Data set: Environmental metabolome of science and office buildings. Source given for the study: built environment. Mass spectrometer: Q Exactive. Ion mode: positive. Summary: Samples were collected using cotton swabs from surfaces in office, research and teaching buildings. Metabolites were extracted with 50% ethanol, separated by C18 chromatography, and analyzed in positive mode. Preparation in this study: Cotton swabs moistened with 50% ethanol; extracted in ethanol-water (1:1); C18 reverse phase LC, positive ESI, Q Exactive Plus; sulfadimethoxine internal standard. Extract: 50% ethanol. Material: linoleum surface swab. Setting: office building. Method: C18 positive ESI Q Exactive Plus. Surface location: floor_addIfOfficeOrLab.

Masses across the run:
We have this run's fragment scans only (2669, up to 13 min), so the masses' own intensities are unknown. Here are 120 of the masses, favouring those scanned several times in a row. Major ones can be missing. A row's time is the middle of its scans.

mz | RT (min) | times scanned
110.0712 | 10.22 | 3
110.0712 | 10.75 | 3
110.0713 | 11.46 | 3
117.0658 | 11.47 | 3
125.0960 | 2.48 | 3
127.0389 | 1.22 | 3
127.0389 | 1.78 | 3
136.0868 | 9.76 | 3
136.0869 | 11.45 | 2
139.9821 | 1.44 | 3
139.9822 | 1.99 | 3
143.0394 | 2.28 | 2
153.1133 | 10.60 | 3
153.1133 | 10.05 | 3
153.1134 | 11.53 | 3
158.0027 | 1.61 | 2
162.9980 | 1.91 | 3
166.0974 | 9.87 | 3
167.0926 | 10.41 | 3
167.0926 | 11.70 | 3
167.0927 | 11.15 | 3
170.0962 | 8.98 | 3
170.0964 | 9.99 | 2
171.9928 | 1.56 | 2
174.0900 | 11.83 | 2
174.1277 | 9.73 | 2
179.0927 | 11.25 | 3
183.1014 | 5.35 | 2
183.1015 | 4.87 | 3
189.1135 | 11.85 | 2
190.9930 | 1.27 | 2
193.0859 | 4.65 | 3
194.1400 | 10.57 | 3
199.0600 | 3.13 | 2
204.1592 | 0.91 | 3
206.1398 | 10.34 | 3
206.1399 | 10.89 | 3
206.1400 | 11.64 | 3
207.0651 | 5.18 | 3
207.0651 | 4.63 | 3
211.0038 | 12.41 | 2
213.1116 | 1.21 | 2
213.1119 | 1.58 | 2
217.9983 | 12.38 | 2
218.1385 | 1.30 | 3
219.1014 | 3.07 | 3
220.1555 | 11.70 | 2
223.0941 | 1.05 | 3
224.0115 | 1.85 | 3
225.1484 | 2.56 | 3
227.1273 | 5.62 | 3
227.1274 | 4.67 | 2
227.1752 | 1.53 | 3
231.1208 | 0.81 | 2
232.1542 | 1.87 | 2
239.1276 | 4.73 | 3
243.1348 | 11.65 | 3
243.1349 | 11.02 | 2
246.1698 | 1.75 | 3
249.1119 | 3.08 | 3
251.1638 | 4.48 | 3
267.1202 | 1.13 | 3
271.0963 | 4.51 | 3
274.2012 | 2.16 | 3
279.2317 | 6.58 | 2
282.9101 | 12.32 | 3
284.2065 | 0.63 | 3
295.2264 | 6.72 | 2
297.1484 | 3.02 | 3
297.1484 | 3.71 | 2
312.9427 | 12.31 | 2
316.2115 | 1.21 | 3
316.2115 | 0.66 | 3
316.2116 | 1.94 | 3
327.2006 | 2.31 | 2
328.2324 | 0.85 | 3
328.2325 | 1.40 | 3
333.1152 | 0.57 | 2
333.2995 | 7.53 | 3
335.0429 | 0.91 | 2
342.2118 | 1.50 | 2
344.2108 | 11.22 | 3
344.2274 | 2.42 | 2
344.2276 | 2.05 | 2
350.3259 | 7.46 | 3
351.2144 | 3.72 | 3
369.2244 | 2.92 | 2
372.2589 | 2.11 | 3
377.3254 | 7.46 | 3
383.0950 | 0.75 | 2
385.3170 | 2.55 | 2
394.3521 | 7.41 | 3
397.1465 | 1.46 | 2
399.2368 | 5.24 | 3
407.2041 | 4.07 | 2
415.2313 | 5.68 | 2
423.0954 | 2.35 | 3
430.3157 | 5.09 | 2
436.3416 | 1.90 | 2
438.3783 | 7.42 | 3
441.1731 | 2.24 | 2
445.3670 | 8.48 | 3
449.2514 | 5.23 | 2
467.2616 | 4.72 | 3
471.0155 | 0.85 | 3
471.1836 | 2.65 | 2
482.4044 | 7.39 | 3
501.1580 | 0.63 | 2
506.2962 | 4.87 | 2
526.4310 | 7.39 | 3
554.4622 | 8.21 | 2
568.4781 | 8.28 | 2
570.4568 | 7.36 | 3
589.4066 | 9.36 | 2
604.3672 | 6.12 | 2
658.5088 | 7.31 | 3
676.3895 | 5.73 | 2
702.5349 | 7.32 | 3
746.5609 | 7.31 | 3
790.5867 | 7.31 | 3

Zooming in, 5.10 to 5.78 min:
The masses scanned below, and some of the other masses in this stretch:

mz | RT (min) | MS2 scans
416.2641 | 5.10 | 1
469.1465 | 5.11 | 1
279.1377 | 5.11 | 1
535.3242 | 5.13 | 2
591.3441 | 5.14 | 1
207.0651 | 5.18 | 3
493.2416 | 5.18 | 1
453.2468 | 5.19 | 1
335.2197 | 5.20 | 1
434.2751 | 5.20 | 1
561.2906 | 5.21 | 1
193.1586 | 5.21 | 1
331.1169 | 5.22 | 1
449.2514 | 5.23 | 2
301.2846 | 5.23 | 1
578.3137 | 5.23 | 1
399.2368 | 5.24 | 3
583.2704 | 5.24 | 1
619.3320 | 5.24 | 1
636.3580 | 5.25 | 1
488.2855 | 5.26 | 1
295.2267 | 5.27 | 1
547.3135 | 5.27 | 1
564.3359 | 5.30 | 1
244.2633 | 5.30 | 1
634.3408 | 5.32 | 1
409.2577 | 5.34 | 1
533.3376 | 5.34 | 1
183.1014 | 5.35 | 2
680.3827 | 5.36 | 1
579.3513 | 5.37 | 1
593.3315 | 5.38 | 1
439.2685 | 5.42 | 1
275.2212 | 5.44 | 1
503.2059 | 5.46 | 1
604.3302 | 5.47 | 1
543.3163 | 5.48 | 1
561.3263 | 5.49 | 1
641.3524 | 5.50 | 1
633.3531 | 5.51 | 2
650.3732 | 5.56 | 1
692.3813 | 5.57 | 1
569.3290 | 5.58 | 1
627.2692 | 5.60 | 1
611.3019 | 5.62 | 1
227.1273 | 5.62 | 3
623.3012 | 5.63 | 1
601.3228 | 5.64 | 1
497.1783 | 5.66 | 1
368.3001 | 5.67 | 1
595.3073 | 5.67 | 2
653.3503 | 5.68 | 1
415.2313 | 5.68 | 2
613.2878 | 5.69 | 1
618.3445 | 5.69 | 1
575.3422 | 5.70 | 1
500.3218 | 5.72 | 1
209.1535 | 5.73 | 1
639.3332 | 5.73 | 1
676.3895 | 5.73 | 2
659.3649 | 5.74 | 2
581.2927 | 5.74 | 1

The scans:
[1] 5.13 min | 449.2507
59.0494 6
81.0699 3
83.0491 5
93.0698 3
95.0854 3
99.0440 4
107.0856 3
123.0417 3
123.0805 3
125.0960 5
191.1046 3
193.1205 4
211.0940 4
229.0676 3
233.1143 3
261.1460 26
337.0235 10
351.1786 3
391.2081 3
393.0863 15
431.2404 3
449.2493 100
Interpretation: Ion C23H38NaO7+, likely [M+Na]+ of C23H38O7; structure open. Confidence 0.80.
Fragment ions: 59.0494: C3H7O+ | 81.0699: C6H9+ | 83.0491: C5H7O+ | 93.0698: C7H9+ | 95.0854: C7H11+ | 99.0440: C5H7O2+ | 107.0856: C8H11+ | 123.0417: C5H8NaO2+ | 123.0805: C8H11O+ | 191.1046: C10H16NaO2+ | 193.1205: C10H18NaO2+ | 211.0940: C9H16NaO4+ | 229.0676: C8H14NaO6+ | 233.1143: C12H18NaO3+ | 261.1460: C14H22NaO3+ loss of C9H16O4 | 391.2081: C20H32NaO6+ loss of C3H6O | 431.2404: C23H36NaO6+ loss of H2O | 449.2493: C23H38NaO7+ precursor

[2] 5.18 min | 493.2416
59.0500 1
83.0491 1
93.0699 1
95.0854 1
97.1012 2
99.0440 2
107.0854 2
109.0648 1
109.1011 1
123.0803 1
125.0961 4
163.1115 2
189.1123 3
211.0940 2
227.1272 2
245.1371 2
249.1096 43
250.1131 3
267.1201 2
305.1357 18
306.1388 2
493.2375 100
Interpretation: Ion C24H38NaO9+, likely [M+Na]+ of C24H38O9; structure open. Confidence 0.86.
Fragment ions: 97.1012: C7H13+ | 99.0440: C5H7O2+ | 107.0854: C8H11+ | 163.1115: C11H15O+ | 189.1123: C9H17O4+ | 211.0940: C9H16NaO4+ | 227.1272: C12H19O4+ | 249.1096: C12H18NaO4+ | 267.1201: C12H20NaO5+ | 305.1357: C15H22NaO5+ loss of C9H16O4 | 493.2375: C24H38NaO9+ precursor

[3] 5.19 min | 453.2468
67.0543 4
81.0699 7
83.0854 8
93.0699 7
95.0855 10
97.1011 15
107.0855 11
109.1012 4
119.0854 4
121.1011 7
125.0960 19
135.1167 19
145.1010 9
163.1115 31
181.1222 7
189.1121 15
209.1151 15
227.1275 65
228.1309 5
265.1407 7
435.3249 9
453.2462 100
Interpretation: Best ion formula, uncertain: C24H37O8+. Another ion of the same compound would help confirm this. Confidence 0.75.
Fragment ions: 67.0543: C5H7+ | 81.0699: C6H9+ | 83.0854: C6H11+ | 93.0699: C7H9+ | 95.0855: C7H11+ | 97.1011: C7H13+ | 107.0855: C8H11+ | 109.1012: C8H13+ | 119.0854: C9H11+ | 121.1011: C9H13+ | 135.1167: C10H15+ | 145.1010: C11H13+ | 163.1115: C11H15O+ | 181.1222: C11H17O2+ | 189.1121: C9H17O4+ | 227.1275: C12H19O4+ | 453.2462: C24H37O8+ precursor

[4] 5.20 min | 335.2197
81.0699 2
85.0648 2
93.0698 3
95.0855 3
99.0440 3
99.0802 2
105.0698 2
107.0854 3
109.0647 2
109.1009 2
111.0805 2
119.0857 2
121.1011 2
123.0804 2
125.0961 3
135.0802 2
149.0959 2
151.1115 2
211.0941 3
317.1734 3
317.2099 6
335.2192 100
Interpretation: Best ion formula, uncertain: C18H32NaO4+. Confidence 0.56.
Fragment ions: 81.0699: C6H9+ | 85.0648: C5H9O+ | 93.0698: C7H9+ | 95.0855: C7H11+ | 99.0440: C5H7O2+ | 99.0802: C6H11O+ | 105.0698: C8H9+ | 107.0854: C8H11+ | 109.0647: C7H9O+ | 109.1009: C8H13+ | 111.0805: C7H11O+ | 119.0857: C9H11+ | 121.1011: C9H13+ | 123.0804: C8H11O+ | 135.0802: C9H11O+ | 149.0959: C10H13O+ | 151.1115: C10H15O+ loss of C8H17NaO3 | 211.0941: C9H16NaO4+ loss of C9H16 | 335.2192: C18H32NaO4+ precursor

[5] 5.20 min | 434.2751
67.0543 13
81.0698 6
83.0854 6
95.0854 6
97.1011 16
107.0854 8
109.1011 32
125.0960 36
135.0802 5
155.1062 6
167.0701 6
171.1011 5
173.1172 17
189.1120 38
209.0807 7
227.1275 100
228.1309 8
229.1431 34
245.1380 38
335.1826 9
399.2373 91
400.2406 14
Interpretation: Ion C21H40NO8+, likely [M+NH4]+ of C21H36O8; structure open. Confidence 0.98.
Fragment ions: 67.0543: C5H7+ | 81.0698: C6H9+ | 83.0854: C6H11+ | 95.0854: C7H11+ | 97.1011: C7H13+ | 107.0854: C8H11+ | 109.1011: C8H13+ | 135.0802: C9H11O+ | 155.1062: C9H15O2+ | 167.0701: C9H11O3+ | 171.1011: C9H15O3+ | 173.1172: C9H17O3+ | 189.1120: C9H17O4+ | 209.0807: C11H13O4+ | 227.1275: C12H19O4+ | 229.1431: C12H21O4+ | 245.1380: C12H21O5+ loss of C9H19NO3 | 399.2373: C21H35O7+ loss of H2O + NH3

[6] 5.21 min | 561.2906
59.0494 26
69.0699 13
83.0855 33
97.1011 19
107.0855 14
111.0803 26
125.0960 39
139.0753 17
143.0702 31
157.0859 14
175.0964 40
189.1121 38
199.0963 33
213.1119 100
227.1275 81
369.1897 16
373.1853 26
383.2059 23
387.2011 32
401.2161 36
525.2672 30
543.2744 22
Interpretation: Best ion formula, uncertain: C27H45O12+.
Fragment ions: 59.0494: C3H7O+ | 69.0699: C5H9+ | 83.0855: C6H11+ | 97.1011: C7H13+ | 107.0855: C8H11+ | 111.0803: C7H11O+ | 139.0753: C8H11O2+ | 143.0702: C7H11O3+ | 157.0859: C8H13O3+ | 175.0964: C8H15O4+ | 189.1121: C9H17O4+ | 199.0963: C10H15O4+ | 213.1119: C11H17O4+ | 227.1275: C12H19O4+ | 369.1897: C19H29O7+ loss of C8H16O5 | 373.1853: C18H29O8+ loss of C9H16O4 | 383.2059: C20H31O7+ loss of C7H14O5 | 387.2011: C19H31O8+ loss of C8H14O4 | 401.2161: C20H33O8+ loss of C7H12O4 | 525.2672: C27H41O10+ loss of 2 H2O

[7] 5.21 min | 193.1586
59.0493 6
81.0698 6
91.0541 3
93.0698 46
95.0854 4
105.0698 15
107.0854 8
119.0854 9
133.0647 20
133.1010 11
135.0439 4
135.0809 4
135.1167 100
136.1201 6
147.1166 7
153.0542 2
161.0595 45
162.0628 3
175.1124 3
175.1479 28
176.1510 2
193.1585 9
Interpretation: Ion C13H21O+, likely [M+H]+ of C13H20O; structure open. Confidence 0.78.
Fragment ions: 59.0493: C3H7O+ loss of C10H14 | 81.0698: C6H9+ loss of C7H12O | 93.0698: C7H9+ loss of C6H12O | 95.0854: C7H11+ loss of C6H10O | 105.0698: C8H9+ loss of C5H12O | 107.0854: C8H11+ loss of C5H10O | 119.0854: C9H11+ loss of C4H10O | 133.1010: C10H13+ loss of C3H8O | 135.1167: C10H15+ loss of C3H6O | 147.1166: C11H15+ loss of C2H6O | 175.1479: C13H19+ loss of H2O | 193.1585: C13H21O+ precursor
Chance of each structure for C13H20O [M+H]+: Ionone, CC(=O)C=CC1C(C)=CCCC1(C)C 5% | 1-(3-methyl-6-prop-1-en-2-ylcyclohex-2-en-1-yl)propan-2-one, C=C(C)C1CCC(C)=CC1CC(C)=O 5% | pseudoionone, CC(=O)C=CC=C(C)CCC=C(C)C 4% | other 86%

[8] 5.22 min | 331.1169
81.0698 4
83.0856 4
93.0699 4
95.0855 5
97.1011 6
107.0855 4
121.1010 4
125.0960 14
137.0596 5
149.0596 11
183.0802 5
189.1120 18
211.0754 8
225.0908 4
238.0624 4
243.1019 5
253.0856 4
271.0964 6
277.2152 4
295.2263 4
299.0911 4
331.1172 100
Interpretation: Ion C18H19O6+, likely [M+H]+ of C18H18O6; structure open. This scan alone may not settle the call. Confidence 0.70.
Fragment ions: 81.0698: C6H9+ | 83.0856: C6H11+ | 93.0699: C7H9+ | 95.0855: C7H11+ | 97.1011: C7H13+ | 107.0855: C8H11+ | 121.1010: C9H13+ | 137.0596: C8H9O2+ loss of C10H10O4 | 149.0596: C9H9O2+ loss of C9H10O4 | 183.0802: C13H11O+ loss of C5H8O5 | 211.0754: C14H11O2+ loss of C4H8O4 | 225.0908: C15H13O2+ loss of C3H6O4 | 238.0624: C15H10O3+• | 243.1019: C15H15O3+ loss of C3H4O3 | 253.0856: C16H13O3+ loss of C2H6O3 | 271.0964: C16H15O4+ loss of C2H4O2 | 299.0911: C17H15O5+ loss of CH4O | 331.1172: C18H19O6+ precursor

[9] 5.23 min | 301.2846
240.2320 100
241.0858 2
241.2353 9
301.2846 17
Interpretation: [M+H]+ of C17H36N2O2; probably lauramidopropyl dimethylamine oxide, CCCCCCCCCCCC(=O)NCCC[N+](C)(C)[O-] or a near isomer. Confidence 0.76.
Fragment ions: 240.2320: C15H30NO+ loss of C2H7NO | 301.2846: C17H37N2O2+ precursor

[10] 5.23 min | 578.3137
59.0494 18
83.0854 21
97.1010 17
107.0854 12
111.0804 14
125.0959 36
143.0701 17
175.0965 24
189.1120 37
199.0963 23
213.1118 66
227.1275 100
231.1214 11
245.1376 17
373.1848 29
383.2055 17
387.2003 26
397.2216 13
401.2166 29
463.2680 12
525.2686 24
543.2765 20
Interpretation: Best ion formula, uncertain: C27H48NO12+.
Fragment ions: 59.0494: C3H7O+ | 83.0854: C6H11+ | 97.1010: C7H13+ | 107.0854: C8H11+ | 111.0804: C7H11O+ | 143.0701: C7H11O3+ | 175.0965: C8H15O4+ | 189.1120: C9H17O4+ | 199.0963: C10H15O4+ | 213.1118: C11H17O4+ | 227.1275: C12H19O4+ | 245.1376: C12H21O5+ | 373.1848: C18H29O8+ | 383.2055: C20H31O7+ loss of C7H17NO5 | 387.2003: C19H31O8+ loss of C8H17NO4 | 397.2216: C21H33O7+ loss of C6H15NO5 | 401.2166: C20H33O8+ loss of C7H15NO4 | 463.2680: C26H39O7+ | 525.2686: C27H41O10+ loss of 2 H2O + NH3

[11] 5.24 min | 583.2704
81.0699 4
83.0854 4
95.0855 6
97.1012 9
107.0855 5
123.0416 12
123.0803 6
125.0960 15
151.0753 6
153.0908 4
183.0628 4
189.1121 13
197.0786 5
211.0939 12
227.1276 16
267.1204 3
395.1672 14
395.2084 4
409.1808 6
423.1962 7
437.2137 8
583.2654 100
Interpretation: Precursor loses C6H10O4 to 437.2137. By mass alone: 123.0803 C8H11O+, 107.0855 C8H11+, 97.1012 C7H13+, 95.0855 C7H11+, 83.0854 C6H11+, 81.0699 C6H9+.

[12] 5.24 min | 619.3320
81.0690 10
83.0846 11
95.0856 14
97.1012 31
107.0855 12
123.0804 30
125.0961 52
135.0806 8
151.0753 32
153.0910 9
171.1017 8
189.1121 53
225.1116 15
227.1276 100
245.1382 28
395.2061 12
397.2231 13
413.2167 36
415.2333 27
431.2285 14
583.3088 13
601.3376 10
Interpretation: Best ion formula, uncertain: C30H51O13+.
Fragment ions: 81.0690: C6H9+ | 83.0846: C6H11+ | 95.0856: C7H11+ | 97.1012: C7H13+ | 107.0855: C8H11+ | 123.0804: C8H11O+ | 135.0806: C9H11O+ | 151.0753: C9H11O2+ | 153.0910: C9H13O2+ | 171.1017: C9H15O3+ | 189.1121: C9H17O4+ | 225.1116: C12H17O4+ | 227.1276: C12H19O4+ | 245.1382: C12H21O5+ | 395.2061: C21H31O7+ | 397.2231: C21H33O7+ | 413.2167: C21H33O8+ | 415.2333: C21H35O8+ | 431.2285: C21H35O9+ loss of C9H16O4 | 583.3088: C30H47O11+ loss of 2 H2O

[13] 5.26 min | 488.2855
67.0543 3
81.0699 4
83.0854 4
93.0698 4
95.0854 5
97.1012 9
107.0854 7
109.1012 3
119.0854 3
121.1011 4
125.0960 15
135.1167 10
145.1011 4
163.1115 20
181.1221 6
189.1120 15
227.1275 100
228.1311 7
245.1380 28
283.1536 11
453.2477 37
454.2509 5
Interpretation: Appears at about the same time as scan 2, and together they fit one molecule, C24H38O9, as [M+Na]+ there and [M+NH4]+ here. That would make the ion C24H42NO9+.
Fragment ions: 95.0854: C7H11+ | 97.1012: C7H13+ | 107.0854: C8H11+ | 121.1011: C9H13+ | 135.1167: C10H15+ | 145.1011: C11H13+ | 163.1115: C11H15O+ | 181.1221: C11H17O2+ | 189.1120: C9H17O4+ | 227.1275: C12H19O4+ | 245.1380: C12H21O5+ | 283.1536: C15H23O5+ | 453.2477: C24H37O8+ loss of H2O + NH3

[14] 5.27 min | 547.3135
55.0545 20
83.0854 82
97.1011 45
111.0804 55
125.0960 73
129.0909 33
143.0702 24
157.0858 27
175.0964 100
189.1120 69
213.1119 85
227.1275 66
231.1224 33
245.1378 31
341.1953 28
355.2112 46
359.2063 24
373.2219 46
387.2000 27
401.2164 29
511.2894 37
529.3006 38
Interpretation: Best ion formula, uncertain: C27H47O11+.
Fragment ions: 55.0545: C4H7+ | 83.0854: C6H11+ | 97.1011: C7H13+ | 111.0804: C7H11O+ | 129.0909: C7H13O2+ | 143.0702: C7H11O3+ | 157.0858: C8H13O3+ | 175.0964: C8H15O4+ | 189.1120: C9H17O4+ | 213.1119: C11H17O4+ | 227.1275: C12H19O4+ | 231.1224: C11H19O5+ | 245.1378: C12H21O5+ | 341.1953: C18H29O6+ | 355.2112: C19H31O6+ loss of C8H16O5 | 359.2063: C18H31O7+ loss of C9H16O4 | 373.2219: C19H33O7+ loss of C8H14O4 | 387.2000: C19H31O8+ loss of C8H16O3 | 401.2164: C20H33O8+ loss of C7H14O3 | 511.2894: C27H43O9+ loss of 2 H2O | 529.3006: C27H45O10+ loss of H2O

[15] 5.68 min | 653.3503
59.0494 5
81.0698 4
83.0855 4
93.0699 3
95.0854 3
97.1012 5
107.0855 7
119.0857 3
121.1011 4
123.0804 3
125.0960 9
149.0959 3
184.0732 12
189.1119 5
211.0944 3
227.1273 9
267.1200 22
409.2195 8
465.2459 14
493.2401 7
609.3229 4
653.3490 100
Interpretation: Tentative formulas, best first: C32H54NaO12+ 0.28. By mass alone: 149.0959 C10H13O+, 123.0804 C8H11O+, 121.1011 C9H13+, 119.0857 C9H11+, 107.0855 C8H11+, 97.1012 C7H13+, 95.0854 C7H11+, 93.0699 C7H9+, 83.0855 C6H11+, 81.0698 C6H9+, 59.0494 C3H7O+.

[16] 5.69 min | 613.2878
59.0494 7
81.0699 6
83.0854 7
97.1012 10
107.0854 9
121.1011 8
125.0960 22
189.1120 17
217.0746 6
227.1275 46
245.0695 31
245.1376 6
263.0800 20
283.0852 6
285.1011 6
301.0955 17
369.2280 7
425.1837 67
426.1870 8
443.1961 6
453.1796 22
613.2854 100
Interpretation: By mass alone: 121.1011 C9H13+, 107.0854 C8H11+, 97.1012 C7H13+, 83.0854 C6H11+, 81.0699 C6H9+, 59.0494 C3H7O+.

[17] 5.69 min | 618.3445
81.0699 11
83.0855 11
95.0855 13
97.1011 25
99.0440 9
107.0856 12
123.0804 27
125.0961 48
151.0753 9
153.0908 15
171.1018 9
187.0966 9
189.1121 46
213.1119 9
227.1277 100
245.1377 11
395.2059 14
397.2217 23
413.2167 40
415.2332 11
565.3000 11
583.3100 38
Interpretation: By mass alone: 171.1018 C9H15O3+, 151.0753 C9H11O2+, 123.0804 C8H11O+, 107.0856 C8H11+, 99.0440 C5H7O2+, 97.1011 C7H13+, 95.0855 C7H11+, 83.0855 C6H11+, 81.0699 C6H9+.

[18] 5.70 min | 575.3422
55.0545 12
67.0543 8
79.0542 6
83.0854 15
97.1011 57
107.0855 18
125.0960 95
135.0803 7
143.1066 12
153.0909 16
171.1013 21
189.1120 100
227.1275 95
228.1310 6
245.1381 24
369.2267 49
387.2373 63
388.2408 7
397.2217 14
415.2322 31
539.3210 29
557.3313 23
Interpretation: Best ion formula, uncertain: C29H51O11+.
Fragment ions: 55.0545: C4H7+ | 67.0543: C5H7+ | 79.0542: C6H7+ | 83.0854: C6H11+ | 97.1011: C7H13+ | 107.0855: C8H11+ | 135.0803: C9H11O+ | 143.1066: C8H15O2+ | 153.0909: C9H13O2+ | 171.1013: C9H15O3+ | 189.1120: C9H17O4+ | 227.1275: C12H19O4+ | 245.1381: C12H21O5+ | 369.2267: C20H33O6+ | 387.2373: C20H35O7+ loss of C9H16O4 | 397.2217: C21H33O7+ loss of C8H18O4 | 415.2322: C21H35O8+ loss of C8H16O3 | 539.3210: C29H47O9+ loss of 2 H2O | 557.3313: C29H49O10+ loss of H2O

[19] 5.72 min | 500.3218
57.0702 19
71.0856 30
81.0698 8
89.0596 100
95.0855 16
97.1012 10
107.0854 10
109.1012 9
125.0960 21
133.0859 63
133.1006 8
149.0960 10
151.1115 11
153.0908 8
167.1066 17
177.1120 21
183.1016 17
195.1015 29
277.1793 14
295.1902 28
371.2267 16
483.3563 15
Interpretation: Ion C26H46NO8+, likely [M+NH4]+ of C26H42O8; structure open. Another ion of the same compound would help confirm this. Confidence 0.74.
Fragment ions: 57.0702: C4H9+ | 71.0856: C5H11+ | 81.0698: C6H9+ | 89.0596: C4H9O2+ | 95.0855: C7H11+ | 97.1012: C7H13+ | 107.0854: C8H11+ | 109.1012: C8H13+ | 133.0859: C6H13O3+ | 133.1006: C10H13+ | 149.0960: C10H13O+ | 151.1115: C10H15O+ | 153.0908: C9H13O2+ | 167.1066: C10H15O2+ | 177.1120: C8H17O4+ | 183.1016: C10H15O3+ | 195.1015: C11H15O3+ | 277.1793: C17H25O3+ | 295.1902: C17H27O4+

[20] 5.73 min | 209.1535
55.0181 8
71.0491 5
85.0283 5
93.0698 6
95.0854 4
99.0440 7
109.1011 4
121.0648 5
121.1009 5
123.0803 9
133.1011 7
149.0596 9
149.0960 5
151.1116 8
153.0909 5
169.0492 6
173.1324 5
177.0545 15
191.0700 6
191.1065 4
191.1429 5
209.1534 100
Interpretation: Ion C13H21O2+, likely [M+H]+ of C13H20O2; structure open. Confidence 0.82.
Fragment ions: 55.0181: C3H3O+ loss of C10H18O | 71.0491: C4H7O+ loss of C9H14O | 85.0283: C4H5O2+ loss of C9H16 | 93.0698: C7H9+ loss of C6H12O2 | 95.0854: C7H11+ loss of C6H10O2 | 99.0440: C5H7O2+ loss of C8H14 | 109.1011: C8H13+ loss of C5H8O2 | 121.0648: C8H9O+ loss of C5H12O | 121.1009: C9H13+ loss of C4H8O2 | 123.0803: C8H11O+ loss of C5H10O | 133.1011: C10H13+ loss of C3H8O2 | 149.0960: C10H13O+ loss of C3H8O | 151.1116: C10H15O+ loss of C3H6O | 153.0909: C9H13O2+ loss of C4H8 | 173.1324: C13H17+ loss of 2 H2O | 191.1429: C13H19O+ loss of H2O | 209.1534: C13H21O2+ precursor

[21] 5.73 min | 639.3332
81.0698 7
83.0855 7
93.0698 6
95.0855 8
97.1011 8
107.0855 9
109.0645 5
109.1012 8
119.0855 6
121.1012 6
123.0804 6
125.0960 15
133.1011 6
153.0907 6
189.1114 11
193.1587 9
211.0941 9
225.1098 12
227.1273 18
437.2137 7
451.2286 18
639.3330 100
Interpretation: Ion C31H52NaO12+, likely [M+Na]+ of C31H52O12; structure open. Another ion of the same compound would help confirm this. Confidence 0.79.
Fragment ions: 81.0698: C6H9+ | 83.0855: C6H11+ | 93.0698: C7H9+ | 95.0855: C7H11+ | 97.1011: C7H13+ | 107.0855: C8H11+ | 109.0645: C7H9O+ | 109.1012: C8H13+ | 119.0855: C9H11+ | 121.1012: C9H13+ | 123.0804: C8H11O+ | 133.1011: C10H13+ | 153.0907: C9H13O2+ | 189.1114: C9H17O4+ | 193.1587: C13H21O+ | 211.0941: C9H16NaO4+ | 225.1098: C10H18NaO4+ | 227.1273: C12H19O4+ | 437.2137: C21H34NaO8+ | 451.2286: C22H36NaO8+ loss of C9H16O4 | 639.3330: C31H52NaO12+ precursor

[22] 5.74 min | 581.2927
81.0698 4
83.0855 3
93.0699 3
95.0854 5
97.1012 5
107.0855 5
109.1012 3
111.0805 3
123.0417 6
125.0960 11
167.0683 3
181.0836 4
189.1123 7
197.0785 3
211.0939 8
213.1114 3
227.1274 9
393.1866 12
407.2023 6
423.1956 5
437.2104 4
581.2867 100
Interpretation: Tentative formulas, best first: C28H46NaO11+ 0.27. By mass alone: 111.0805 C7H11O+, 109.1012 C8H13+, 107.0855 C8H11+, 97.1012 C7H13+, 95.0854 C7H11+, 93.0699 C7H9+, 83.0855 C6H11+, 81.0698 C6H9+.

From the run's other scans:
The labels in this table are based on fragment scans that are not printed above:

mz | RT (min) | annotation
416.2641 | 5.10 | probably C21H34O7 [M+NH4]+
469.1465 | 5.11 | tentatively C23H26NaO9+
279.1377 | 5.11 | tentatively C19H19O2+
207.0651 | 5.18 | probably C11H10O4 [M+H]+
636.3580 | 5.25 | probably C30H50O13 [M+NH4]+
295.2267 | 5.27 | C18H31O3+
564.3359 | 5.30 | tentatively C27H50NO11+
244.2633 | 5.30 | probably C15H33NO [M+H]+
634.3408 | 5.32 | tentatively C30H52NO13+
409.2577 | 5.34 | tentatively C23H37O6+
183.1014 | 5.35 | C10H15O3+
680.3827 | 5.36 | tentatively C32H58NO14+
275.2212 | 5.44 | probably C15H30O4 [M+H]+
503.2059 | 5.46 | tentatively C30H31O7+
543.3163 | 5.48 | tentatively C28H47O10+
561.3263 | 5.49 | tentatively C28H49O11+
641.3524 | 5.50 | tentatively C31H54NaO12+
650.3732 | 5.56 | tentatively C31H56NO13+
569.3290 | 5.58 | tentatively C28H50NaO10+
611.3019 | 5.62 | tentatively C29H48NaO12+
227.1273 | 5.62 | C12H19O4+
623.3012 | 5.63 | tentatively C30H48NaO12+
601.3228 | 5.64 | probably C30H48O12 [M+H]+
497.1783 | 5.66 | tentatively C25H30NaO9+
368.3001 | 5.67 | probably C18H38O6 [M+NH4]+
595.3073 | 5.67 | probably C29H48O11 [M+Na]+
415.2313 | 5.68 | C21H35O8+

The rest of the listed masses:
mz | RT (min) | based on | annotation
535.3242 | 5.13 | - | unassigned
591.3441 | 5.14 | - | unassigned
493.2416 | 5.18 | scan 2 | probably C24H38O9 [M+Na]+
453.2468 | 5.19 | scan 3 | tentatively C24H37O8+
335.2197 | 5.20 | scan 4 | tentatively C18H32NaO4+
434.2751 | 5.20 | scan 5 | probably C21H36O8 [M+NH4]+
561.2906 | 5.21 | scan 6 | tentatively C27H45O12+
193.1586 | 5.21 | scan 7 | probably C13H20O [M+H]+
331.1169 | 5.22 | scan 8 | probably C18H18O6 [M+H]+
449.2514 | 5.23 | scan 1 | probably C23H38O7 [M+Na]+
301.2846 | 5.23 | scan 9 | likely lauramidopropyl dimethylamine oxide or an isomer, C17H36N2O2 [M+H]+, usually a lab contaminant
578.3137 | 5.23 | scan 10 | tentatively C27H48NO12+
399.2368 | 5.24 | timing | probably [M+H-H2O]+ of the molecule that gives 434.2751 (C21H36O8)
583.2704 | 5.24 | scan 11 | unassigned
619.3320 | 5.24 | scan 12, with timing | probably [M+H]+ of the molecule that gives 636.3580 (C30H50O13)
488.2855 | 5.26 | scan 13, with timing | probably [M+NH4]+ of the molecule that gives 493.2416 (C24H38O9)
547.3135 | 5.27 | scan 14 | tentatively C27H47O11+
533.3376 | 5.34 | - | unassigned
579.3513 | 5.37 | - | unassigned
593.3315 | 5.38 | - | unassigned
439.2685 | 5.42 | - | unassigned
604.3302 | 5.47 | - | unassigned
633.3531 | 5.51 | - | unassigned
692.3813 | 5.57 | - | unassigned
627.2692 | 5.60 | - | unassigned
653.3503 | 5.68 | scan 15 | unassigned
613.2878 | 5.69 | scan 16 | unassigned
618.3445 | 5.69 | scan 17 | unassigned
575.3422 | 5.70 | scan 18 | tentatively C29H51O11+
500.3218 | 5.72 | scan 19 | probably C26H42O8 [M+NH4]+
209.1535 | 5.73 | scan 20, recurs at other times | probably C13H20O2 [M+H]+ (perhaps background, or a peak's tail)
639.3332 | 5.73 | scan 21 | probably C31H52O12 [M+Na]+
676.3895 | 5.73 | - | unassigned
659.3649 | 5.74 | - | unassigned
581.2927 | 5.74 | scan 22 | unassigned

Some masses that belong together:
- At 5.18 min, 2 masses probably come from one molecule, C24H38O9: 493.2416 [M+Na]+ and 488.2855 [M+NH4]+.
- At 5.20 min, 2 masses probably come from one molecule, C21H36O8: 434.2751 [M+NH4]+ and 399.2368 [M+H-H2O]+.
- At 5.25 min, 2 masses probably come from one molecule, C30H50O13: 636.3580 [M+NH4]+ and 619.3320 [M+H]+.